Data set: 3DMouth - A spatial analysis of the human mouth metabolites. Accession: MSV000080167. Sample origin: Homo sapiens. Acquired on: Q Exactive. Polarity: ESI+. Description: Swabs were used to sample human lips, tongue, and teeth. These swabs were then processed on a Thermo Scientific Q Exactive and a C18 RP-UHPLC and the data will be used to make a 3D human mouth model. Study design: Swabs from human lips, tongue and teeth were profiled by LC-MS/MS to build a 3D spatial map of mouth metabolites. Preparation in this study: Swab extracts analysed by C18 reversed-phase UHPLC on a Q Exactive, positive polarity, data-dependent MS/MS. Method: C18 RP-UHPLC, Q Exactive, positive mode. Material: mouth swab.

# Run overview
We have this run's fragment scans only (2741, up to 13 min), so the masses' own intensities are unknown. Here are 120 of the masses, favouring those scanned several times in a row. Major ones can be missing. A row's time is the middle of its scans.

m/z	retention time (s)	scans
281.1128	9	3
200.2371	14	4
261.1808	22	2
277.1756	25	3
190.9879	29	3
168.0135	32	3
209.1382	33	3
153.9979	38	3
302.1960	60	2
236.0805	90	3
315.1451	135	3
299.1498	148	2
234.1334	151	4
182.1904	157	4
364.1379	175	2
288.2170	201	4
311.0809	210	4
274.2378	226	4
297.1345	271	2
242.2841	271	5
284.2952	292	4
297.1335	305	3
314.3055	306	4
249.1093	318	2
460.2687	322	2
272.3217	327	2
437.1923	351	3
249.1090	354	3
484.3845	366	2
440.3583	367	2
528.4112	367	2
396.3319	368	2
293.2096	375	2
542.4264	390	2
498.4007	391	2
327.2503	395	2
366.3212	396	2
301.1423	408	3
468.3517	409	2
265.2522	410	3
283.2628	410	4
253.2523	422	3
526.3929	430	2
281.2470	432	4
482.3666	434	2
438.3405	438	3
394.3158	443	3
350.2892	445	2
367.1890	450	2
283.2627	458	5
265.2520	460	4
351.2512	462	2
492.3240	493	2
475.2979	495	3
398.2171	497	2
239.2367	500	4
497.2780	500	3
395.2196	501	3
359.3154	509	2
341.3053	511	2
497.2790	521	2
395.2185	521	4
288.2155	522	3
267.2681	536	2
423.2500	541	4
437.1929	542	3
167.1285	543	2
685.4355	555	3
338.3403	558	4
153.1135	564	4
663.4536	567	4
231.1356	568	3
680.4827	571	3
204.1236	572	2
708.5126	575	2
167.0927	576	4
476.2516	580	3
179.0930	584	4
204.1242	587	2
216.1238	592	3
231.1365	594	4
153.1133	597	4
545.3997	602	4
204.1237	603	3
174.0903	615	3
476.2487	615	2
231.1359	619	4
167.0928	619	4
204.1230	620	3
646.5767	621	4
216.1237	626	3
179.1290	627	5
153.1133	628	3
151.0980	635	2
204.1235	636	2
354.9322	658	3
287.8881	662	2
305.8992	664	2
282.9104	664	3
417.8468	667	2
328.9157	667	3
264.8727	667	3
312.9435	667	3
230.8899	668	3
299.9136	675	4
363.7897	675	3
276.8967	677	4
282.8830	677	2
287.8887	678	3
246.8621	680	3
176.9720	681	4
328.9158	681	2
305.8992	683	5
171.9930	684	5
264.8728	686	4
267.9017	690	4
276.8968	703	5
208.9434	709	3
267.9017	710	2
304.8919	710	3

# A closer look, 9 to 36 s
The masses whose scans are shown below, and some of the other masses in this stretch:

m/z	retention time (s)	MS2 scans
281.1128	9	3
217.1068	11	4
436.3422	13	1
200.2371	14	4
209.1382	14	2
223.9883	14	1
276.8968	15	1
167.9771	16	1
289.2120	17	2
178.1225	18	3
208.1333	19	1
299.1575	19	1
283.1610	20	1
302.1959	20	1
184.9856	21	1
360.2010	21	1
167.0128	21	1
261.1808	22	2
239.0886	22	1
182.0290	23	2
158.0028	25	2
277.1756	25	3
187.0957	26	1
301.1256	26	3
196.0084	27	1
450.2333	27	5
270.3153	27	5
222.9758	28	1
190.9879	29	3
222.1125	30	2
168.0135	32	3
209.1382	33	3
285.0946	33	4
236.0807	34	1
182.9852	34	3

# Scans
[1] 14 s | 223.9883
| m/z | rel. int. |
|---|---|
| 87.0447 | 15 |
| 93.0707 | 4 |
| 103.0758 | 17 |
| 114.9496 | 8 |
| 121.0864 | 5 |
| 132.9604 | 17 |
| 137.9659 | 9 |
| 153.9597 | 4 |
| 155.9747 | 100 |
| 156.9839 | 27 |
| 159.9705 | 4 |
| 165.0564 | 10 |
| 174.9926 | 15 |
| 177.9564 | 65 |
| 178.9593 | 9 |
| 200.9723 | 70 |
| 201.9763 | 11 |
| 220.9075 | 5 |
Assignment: Reads as inorganic or metal-containing ion.

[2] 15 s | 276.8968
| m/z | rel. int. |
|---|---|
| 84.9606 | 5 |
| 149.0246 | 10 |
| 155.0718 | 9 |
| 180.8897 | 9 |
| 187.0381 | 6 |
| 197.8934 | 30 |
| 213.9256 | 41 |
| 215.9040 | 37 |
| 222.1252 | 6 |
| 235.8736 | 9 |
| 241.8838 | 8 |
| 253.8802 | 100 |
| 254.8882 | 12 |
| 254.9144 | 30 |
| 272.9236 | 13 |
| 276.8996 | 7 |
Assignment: Reads as inorganic or metal-containing ion.

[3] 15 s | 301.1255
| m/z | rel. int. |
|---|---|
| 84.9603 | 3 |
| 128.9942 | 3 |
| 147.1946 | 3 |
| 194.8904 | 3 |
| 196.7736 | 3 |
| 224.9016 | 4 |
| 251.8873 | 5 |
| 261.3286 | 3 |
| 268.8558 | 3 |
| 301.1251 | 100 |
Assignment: Best ion formula, uncertain: C12H22NaO7+. A better scan would help confirm this.

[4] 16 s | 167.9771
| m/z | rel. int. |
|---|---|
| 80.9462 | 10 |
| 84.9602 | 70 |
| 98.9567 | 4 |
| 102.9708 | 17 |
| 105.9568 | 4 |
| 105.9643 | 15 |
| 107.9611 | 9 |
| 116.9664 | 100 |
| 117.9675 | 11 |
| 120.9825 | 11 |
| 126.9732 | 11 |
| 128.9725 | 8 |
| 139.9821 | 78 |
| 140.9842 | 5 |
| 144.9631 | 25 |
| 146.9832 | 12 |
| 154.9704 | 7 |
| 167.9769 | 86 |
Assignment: Reads as inorganic or metal-containing ion.

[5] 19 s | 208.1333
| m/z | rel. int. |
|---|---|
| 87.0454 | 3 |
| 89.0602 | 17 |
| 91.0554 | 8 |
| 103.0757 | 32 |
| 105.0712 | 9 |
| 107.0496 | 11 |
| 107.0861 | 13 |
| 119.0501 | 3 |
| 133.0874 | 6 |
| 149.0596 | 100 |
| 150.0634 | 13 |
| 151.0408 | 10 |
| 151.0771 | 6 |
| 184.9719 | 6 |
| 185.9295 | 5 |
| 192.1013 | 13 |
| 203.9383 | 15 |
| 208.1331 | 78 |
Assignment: Composition C12H18NO2+; not identified further.
Peaks:
  m/z 91.0554 C7H7+ (C5H11NO2 lost)
  m/z 103.0757 C5H11O2+ (C7H7N lost)
  m/z 105.0712 C8H9+ (C4H9NO2 lost)
  m/z 107.0496 C7H7O+ (C5H11NO lost)
  m/z 107.0861 C8H11+ (C4H7NO2 lost)
  m/z 149.0596 C9H9O2+ (C3H9N lost)
  m/z 151.0771 C9H11O2+ (C3H7N lost)
  m/z 192.1013 C11H14NO2+ (CH4 lost)
  m/z 208.1331 C12H18NO2+ (precursor)

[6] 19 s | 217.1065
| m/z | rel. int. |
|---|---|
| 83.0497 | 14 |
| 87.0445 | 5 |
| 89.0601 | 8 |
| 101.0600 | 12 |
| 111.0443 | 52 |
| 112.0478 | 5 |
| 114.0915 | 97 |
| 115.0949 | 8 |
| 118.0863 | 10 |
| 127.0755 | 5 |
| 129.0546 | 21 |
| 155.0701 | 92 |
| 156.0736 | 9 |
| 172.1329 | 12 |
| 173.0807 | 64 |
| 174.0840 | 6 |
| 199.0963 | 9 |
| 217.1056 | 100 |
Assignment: Best ion formula, uncertain: C10H17O5+. Class: Carboxylic acids and derivatives.
Peaks:
  m/z 83.0497 C5H7O+ (C5H10O4 lost)
  m/z 87.0445 C4H7O2+ (C6H10O3 lost)
  m/z 89.0601 C4H9O2+ (C6H8O3 lost)
  m/z 101.0600 C5H9O2+ (C5H8O3 lost)
  m/z 111.0443 C6H7O2+ (C4H10O3 lost)
  m/z 127.0755 C7H11O2+ (C3H6O3 lost)
  m/z 129.0546 C6H9O3+ (C4H8O2 lost)
  m/z 155.0701 C8H11O3+ (C2H6O2 lost)
  m/z 173.0807 C8H13O4+ (C2H4O lost)
  m/z 199.0963 C10H15O4+ (H2O lost)
  m/z 217.1056 C10H17O5+ (precursor)

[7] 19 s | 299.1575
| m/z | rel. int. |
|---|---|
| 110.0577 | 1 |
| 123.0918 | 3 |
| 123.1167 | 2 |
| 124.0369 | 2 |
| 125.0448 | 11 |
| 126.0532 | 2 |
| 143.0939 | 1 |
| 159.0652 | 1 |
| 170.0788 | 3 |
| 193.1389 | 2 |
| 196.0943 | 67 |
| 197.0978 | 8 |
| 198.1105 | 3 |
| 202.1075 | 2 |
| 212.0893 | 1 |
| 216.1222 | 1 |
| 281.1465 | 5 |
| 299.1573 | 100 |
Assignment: C12H24N2NaO5+; most likely C12H24N2O5 as [M+Na]+. No structure assigned. Class: Oxazinanes. This ion alone may not settle the call.
Peaks:
  m/z 125.0448 C3H9O5+ (C9H15N2Na lost)
  m/z 196.0943 C8H15NNaO3+ (C4H9NO2 lost)
  m/z 198.1105 C8H17NNaO3+ (C4H7NO2 lost)
  m/z 281.1465 C12H22N2NaO4+ (H2O lost)
  m/z 299.1573 C12H24N2NaO5+ (precursor)

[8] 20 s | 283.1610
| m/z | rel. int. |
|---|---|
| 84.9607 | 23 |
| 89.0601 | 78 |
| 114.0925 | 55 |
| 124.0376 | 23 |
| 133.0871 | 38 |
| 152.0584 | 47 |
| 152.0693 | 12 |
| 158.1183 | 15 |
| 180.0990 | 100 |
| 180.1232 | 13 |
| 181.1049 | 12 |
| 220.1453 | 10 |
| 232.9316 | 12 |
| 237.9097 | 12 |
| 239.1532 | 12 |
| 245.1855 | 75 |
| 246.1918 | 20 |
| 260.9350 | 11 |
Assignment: C12H24N2NaO4+; most likely C12H24N2O4 as [M+Na]+. No structure assigned. This ion alone may not settle the call.
Peaks:
  m/z 89.0601 C4H9O2+ (C8H15N2NaO2 lost)
  m/z 114.0925 C6H12NO+ (C6H12NNaO3 lost)
  m/z 124.0376 C4H7NNaO2+ (C8H17NO2 lost)
  m/z 133.0871 C6H13O3+ (C6H11N2NaO lost)
  m/z 152.0693 C6H11NNaO2+ (C6H13NO2 lost)
  m/z 158.1183 C8H16NO2+ (C4H8NNaO2 lost)
  m/z 180.0990 C8H15NNaO2+ (C4H9NO2 lost)
  m/z 180.1232 C7H18NO4+ (C5H6NNa lost)

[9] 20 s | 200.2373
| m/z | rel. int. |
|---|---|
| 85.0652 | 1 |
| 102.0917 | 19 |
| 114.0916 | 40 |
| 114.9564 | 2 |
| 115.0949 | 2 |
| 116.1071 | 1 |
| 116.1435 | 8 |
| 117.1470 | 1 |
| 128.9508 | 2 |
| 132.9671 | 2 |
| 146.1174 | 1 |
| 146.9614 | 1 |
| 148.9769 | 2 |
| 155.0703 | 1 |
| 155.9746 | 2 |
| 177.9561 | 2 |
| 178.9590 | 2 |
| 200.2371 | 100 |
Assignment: Best ion formula, uncertain: C13H30N+. A better scan would help confirm this.

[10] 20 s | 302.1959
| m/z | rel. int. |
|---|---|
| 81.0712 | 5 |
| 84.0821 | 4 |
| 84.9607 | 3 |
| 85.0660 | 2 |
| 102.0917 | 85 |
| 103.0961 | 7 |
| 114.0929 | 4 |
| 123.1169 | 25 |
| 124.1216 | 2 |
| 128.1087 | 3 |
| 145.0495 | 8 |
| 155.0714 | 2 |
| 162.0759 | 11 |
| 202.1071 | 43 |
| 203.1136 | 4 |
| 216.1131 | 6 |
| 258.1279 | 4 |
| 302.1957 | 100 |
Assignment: Tentatively CC1(C)CC(OC(=O)CCC(=O)O)CC(C)(C)N1CCO or a related isomer (C15H27NO5, [M+H]+).
Peaks:
  m/z 81.0712 C6H9+
  m/z 84.0821 C5H10N+
  m/z 102.0917 C5H12NO+
  m/z 114.0929 C6H12NO+ (C9H16O4 lost)
  m/z 123.1169 C9H15+ (C6H13NO5 lost)
  m/z 145.0495 C6H9O4+ (C9H19NO lost)
  m/z 162.0759 C6H12NO4+ (C9H16O lost)
  m/z 202.1071 C9H16NO4+ (C6H12O lost)
  m/z 302.1957 C15H28NO5+ (precursor)

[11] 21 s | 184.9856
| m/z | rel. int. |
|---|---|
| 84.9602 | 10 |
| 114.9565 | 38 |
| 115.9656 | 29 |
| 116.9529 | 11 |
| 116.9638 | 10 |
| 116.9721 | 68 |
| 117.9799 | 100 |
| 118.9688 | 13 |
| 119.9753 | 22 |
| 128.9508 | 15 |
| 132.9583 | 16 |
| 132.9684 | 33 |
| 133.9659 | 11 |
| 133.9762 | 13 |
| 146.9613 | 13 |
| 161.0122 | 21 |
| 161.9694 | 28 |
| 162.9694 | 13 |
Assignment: Reads as inorganic or metal-containing ion. A better scan would help confirm this.

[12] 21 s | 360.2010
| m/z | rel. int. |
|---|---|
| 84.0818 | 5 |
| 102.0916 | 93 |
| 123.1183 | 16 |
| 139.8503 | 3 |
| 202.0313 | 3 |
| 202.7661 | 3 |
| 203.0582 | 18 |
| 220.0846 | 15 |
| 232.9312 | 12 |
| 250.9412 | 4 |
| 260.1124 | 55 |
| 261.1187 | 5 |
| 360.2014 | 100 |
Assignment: Best ion formula, uncertain: C17H30NO7+. A better scan would help confirm this.
Peaks:
  m/z 84.0818 C5H10N+
  m/z 102.0916 C5H12NO+
  m/z 123.1183 C9H15+
  m/z 203.0582 C8H11O6+ (C9H19NO lost)
  m/z 220.0846 C8H14NO6+ (C9H16O lost)
  m/z 260.1124 C11H18NO6+ (C6H12O lost)
  m/z 360.2014 C17H30NO7+ (precursor)

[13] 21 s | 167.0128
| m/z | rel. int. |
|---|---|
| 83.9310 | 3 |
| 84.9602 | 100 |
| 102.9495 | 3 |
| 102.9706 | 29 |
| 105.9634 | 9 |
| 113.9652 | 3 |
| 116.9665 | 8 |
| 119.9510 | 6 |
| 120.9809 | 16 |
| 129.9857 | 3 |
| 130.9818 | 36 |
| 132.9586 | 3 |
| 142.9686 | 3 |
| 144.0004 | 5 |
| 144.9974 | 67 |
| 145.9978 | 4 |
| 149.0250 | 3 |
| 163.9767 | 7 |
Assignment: Reads as inorganic or metal-containing ion. A better scan would help confirm this.

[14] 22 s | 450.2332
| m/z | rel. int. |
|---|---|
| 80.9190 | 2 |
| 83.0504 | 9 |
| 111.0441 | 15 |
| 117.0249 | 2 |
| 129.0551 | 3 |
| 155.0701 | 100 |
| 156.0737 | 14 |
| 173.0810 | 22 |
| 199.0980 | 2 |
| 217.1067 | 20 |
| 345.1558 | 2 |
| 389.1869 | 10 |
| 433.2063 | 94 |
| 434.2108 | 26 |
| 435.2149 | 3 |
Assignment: Likely 1,4,7,14,17,20-hexaoxacyclohexacosane-8,13,21,26-tetrone, O=C1CCCCC(=O)OCCOCCOC(=O)CCCCC(=O)OCCOCCO1 (C20H32O10, [M+NH4]+). Class: Carboxylic acids and derivatives.
Ranked candidates for C20H32O10 [M+NH4]+:
  74% 1,4,7,14,17,20-hexaoxacyclohexacosane-8,13,21,26-tetrone, O=C1CCCCC(=O)OCCOCCOC(=O)CCCCC(=O)OCCOCCO1
  26% something else
Peaks:
  m/z 83.0504 C5H7O+
  m/z 111.0441 C6H7O2+
  m/z 155.0701 C8H11O3+
  m/z 173.0810 C8H13O4+
  m/z 217.1067 C10H17O5+
  m/z 433.2063 C20H33O10+ (NH3 lost)

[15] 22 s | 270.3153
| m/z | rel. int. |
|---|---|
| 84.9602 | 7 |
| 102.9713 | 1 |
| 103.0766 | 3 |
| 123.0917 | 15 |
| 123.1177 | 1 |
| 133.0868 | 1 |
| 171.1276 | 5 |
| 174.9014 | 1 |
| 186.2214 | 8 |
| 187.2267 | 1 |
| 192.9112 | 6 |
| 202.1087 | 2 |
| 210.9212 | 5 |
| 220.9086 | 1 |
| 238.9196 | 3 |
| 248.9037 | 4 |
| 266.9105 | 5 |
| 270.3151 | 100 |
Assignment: Best ion formula, uncertain: C18H40N+. A better scan would help confirm this.

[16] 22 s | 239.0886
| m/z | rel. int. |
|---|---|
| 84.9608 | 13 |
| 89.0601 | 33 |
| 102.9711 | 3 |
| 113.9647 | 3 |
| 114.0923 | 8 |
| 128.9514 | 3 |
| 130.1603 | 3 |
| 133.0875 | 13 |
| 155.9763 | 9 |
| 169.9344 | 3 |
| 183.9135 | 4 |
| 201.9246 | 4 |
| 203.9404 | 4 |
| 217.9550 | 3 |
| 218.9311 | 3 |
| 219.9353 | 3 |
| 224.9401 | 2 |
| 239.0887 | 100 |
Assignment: Reads as inorganic or metal-containing ion. A better scan would help confirm this.

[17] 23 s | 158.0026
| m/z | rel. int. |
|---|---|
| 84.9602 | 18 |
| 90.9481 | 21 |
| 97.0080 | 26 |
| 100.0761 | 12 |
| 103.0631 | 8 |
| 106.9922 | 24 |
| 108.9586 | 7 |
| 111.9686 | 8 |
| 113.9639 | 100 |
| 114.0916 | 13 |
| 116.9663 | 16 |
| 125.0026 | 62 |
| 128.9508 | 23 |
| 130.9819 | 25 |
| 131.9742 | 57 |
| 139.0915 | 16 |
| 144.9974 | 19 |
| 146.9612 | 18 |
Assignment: Reads as inorganic or metal-containing ion.

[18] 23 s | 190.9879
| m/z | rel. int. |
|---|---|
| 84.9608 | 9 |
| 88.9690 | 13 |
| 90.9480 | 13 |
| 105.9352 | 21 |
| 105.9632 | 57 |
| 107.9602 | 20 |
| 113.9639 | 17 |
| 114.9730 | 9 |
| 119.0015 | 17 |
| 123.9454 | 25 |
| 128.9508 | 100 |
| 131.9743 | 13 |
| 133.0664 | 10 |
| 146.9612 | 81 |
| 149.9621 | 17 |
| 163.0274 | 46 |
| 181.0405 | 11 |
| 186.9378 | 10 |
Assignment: Reads as inorganic or metal-containing ion.

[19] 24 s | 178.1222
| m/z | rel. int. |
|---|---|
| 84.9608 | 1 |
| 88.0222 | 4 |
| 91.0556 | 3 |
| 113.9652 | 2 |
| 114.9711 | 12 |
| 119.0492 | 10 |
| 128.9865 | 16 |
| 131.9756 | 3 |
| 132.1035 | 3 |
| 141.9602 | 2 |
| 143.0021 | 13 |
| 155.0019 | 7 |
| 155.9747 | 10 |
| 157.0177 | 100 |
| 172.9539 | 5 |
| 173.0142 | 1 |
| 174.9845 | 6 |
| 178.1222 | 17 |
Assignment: Composition C11H16NO+; not identified further. A better scan would help confirm this. Some main peaks are unassigned, so the spectrum may be mixed.

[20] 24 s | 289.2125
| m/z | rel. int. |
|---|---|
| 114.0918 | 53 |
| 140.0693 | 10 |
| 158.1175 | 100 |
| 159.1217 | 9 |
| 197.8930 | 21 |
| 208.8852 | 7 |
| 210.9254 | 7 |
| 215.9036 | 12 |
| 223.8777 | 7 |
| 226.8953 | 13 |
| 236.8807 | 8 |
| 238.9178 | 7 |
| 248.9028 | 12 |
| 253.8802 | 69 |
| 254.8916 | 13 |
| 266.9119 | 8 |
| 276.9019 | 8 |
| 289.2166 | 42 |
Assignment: Best ion formula, uncertain: C14H29N2O4+.
Peaks:
  m/z 114.0918 C6H12NO+ (C8H17NO3 lost)
  m/z 158.1175 C8H16NO2+ (C6H13NO2 lost)
  m/z 289.2166 C14H29N2O4+ (precursor)

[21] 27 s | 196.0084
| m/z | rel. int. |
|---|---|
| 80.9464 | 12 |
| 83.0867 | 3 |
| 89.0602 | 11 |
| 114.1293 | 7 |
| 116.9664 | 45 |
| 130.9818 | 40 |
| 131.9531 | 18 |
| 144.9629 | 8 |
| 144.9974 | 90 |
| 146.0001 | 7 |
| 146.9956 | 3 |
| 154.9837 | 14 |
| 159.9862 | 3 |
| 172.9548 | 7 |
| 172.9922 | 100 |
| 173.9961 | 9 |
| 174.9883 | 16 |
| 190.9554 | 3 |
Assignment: Reads as inorganic or metal-containing ion.

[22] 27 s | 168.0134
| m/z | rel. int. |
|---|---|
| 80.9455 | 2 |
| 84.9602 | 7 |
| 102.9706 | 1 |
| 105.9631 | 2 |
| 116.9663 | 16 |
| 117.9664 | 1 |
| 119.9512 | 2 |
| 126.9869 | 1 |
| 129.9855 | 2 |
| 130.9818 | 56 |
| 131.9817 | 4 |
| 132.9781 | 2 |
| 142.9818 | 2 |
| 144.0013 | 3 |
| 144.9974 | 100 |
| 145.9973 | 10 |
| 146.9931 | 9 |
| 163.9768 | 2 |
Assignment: Reads as inorganic or metal-containing ion. A better scan would help confirm this.

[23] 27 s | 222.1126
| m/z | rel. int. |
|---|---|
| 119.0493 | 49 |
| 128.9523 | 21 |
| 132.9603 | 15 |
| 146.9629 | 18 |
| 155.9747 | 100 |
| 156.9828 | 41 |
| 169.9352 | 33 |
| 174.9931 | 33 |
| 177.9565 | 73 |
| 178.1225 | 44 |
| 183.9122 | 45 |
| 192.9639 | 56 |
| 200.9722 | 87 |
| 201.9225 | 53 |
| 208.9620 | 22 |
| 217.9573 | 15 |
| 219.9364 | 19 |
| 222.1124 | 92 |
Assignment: Best ion formula, uncertain: C12H16NO3+. A better scan would help confirm this. Some main peaks are unassigned, so the spectrum may be mixed.

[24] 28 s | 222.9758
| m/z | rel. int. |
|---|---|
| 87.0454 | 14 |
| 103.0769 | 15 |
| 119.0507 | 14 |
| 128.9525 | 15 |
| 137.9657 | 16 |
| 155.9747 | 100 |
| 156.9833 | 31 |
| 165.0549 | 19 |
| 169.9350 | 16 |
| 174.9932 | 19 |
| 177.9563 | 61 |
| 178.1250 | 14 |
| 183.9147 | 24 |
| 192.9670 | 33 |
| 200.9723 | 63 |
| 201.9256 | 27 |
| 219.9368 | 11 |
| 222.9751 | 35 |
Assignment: Reads as inorganic or metal-containing ion.

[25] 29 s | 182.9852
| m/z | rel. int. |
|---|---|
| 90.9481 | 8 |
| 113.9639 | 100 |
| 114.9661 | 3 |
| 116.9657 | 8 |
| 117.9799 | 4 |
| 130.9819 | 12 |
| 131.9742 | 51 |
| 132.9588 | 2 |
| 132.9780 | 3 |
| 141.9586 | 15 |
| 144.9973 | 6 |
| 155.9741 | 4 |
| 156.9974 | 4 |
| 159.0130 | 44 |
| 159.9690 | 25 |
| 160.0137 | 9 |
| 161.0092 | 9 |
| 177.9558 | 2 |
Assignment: Reads as inorganic or metal-containing ion.

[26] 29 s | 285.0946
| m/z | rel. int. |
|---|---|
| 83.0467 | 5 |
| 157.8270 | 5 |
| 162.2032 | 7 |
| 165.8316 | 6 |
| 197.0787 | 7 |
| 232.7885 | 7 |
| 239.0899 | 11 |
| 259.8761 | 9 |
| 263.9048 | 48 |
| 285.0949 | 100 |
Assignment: Best ion formula, uncertain: C11H18NaO7+. This ion alone may not settle the call.

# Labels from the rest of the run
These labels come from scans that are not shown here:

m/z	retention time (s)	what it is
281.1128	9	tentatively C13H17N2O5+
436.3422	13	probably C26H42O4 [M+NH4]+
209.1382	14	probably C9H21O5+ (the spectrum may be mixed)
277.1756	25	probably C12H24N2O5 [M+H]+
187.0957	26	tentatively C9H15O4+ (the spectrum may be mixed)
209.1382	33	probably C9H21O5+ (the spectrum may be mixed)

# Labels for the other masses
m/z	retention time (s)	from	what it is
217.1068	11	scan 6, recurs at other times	tentatively C10H17O5+ (perhaps background, or a peak's tail)
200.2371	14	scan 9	tentatively C13H30N+
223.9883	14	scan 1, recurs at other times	probably an inorganic or metal-containing ion (perhaps background, or a peak's tail)
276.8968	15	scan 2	probably an inorganic or metal-containing ion
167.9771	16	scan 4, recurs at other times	probably an inorganic or metal-containing ion (perhaps background, or a peak's tail)
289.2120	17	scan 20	tentatively C14H29N2O4+
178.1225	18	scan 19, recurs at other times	probably C11H16NO+ (the spectrum may be mixed) (perhaps background, or a peak's tail)
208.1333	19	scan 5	C12H18NO2+
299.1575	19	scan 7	probably C12H24N2O5 [M+Na]+
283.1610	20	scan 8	probably C12H24N2O4 [M+Na]+
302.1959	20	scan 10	tentatively CC1(C)CC(OC(=O)CCC(=O)O)CC(C)(C)N1CCO or an isomer, C15H27NO5 [M+H]+, usually a lab contaminant
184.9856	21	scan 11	probably an inorganic or metal-containing ion
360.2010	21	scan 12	tentatively C17H30NO7+
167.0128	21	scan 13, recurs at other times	probably an inorganic or metal-containing ion (perhaps background, or a peak's tail)
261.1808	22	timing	probably [M+H]+ of the molecule that gives 283.1610 (C12H24N2O4)
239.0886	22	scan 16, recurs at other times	probably an inorganic or metal-containing ion (perhaps background, or a peak's tail)
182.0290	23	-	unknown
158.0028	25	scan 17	probably an inorganic or metal-containing ion
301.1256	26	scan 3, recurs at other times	tentatively C12H22NaO7+ (perhaps background, or a peak's tail)
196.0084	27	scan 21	probably an inorganic or metal-containing ion
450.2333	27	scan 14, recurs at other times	likely 1,4,7,14,17,20-hexaoxacyclohexacosane-8,13,21,26-tetrone, C20H32O10 [M+NH4]+, usually a lab contaminant (perhaps background, or a peak's tail)
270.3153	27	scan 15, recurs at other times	tentatively C18H40N+ (perhaps background, or a peak's tail)
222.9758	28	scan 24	probably an inorganic or metal-containing ion
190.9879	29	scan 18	probably an inorganic or metal-containing ion
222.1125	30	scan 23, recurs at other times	tentatively C12H16NO3+ (the spectrum may be mixed) (perhaps background, or a peak's tail)
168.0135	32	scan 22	probably an inorganic or metal-containing ion
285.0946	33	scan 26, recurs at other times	tentatively C11H18NaO7+ (perhaps background, or a peak's tail)
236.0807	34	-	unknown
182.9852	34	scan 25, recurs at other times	probably an inorganic or metal-containing ion (perhaps background, or a peak's tail)

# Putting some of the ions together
- At 20 s, 2 masses probably come from one molecule, C12H24N2O4: 283.1610 [M+Na]+ and 261.1808 [M+H]+.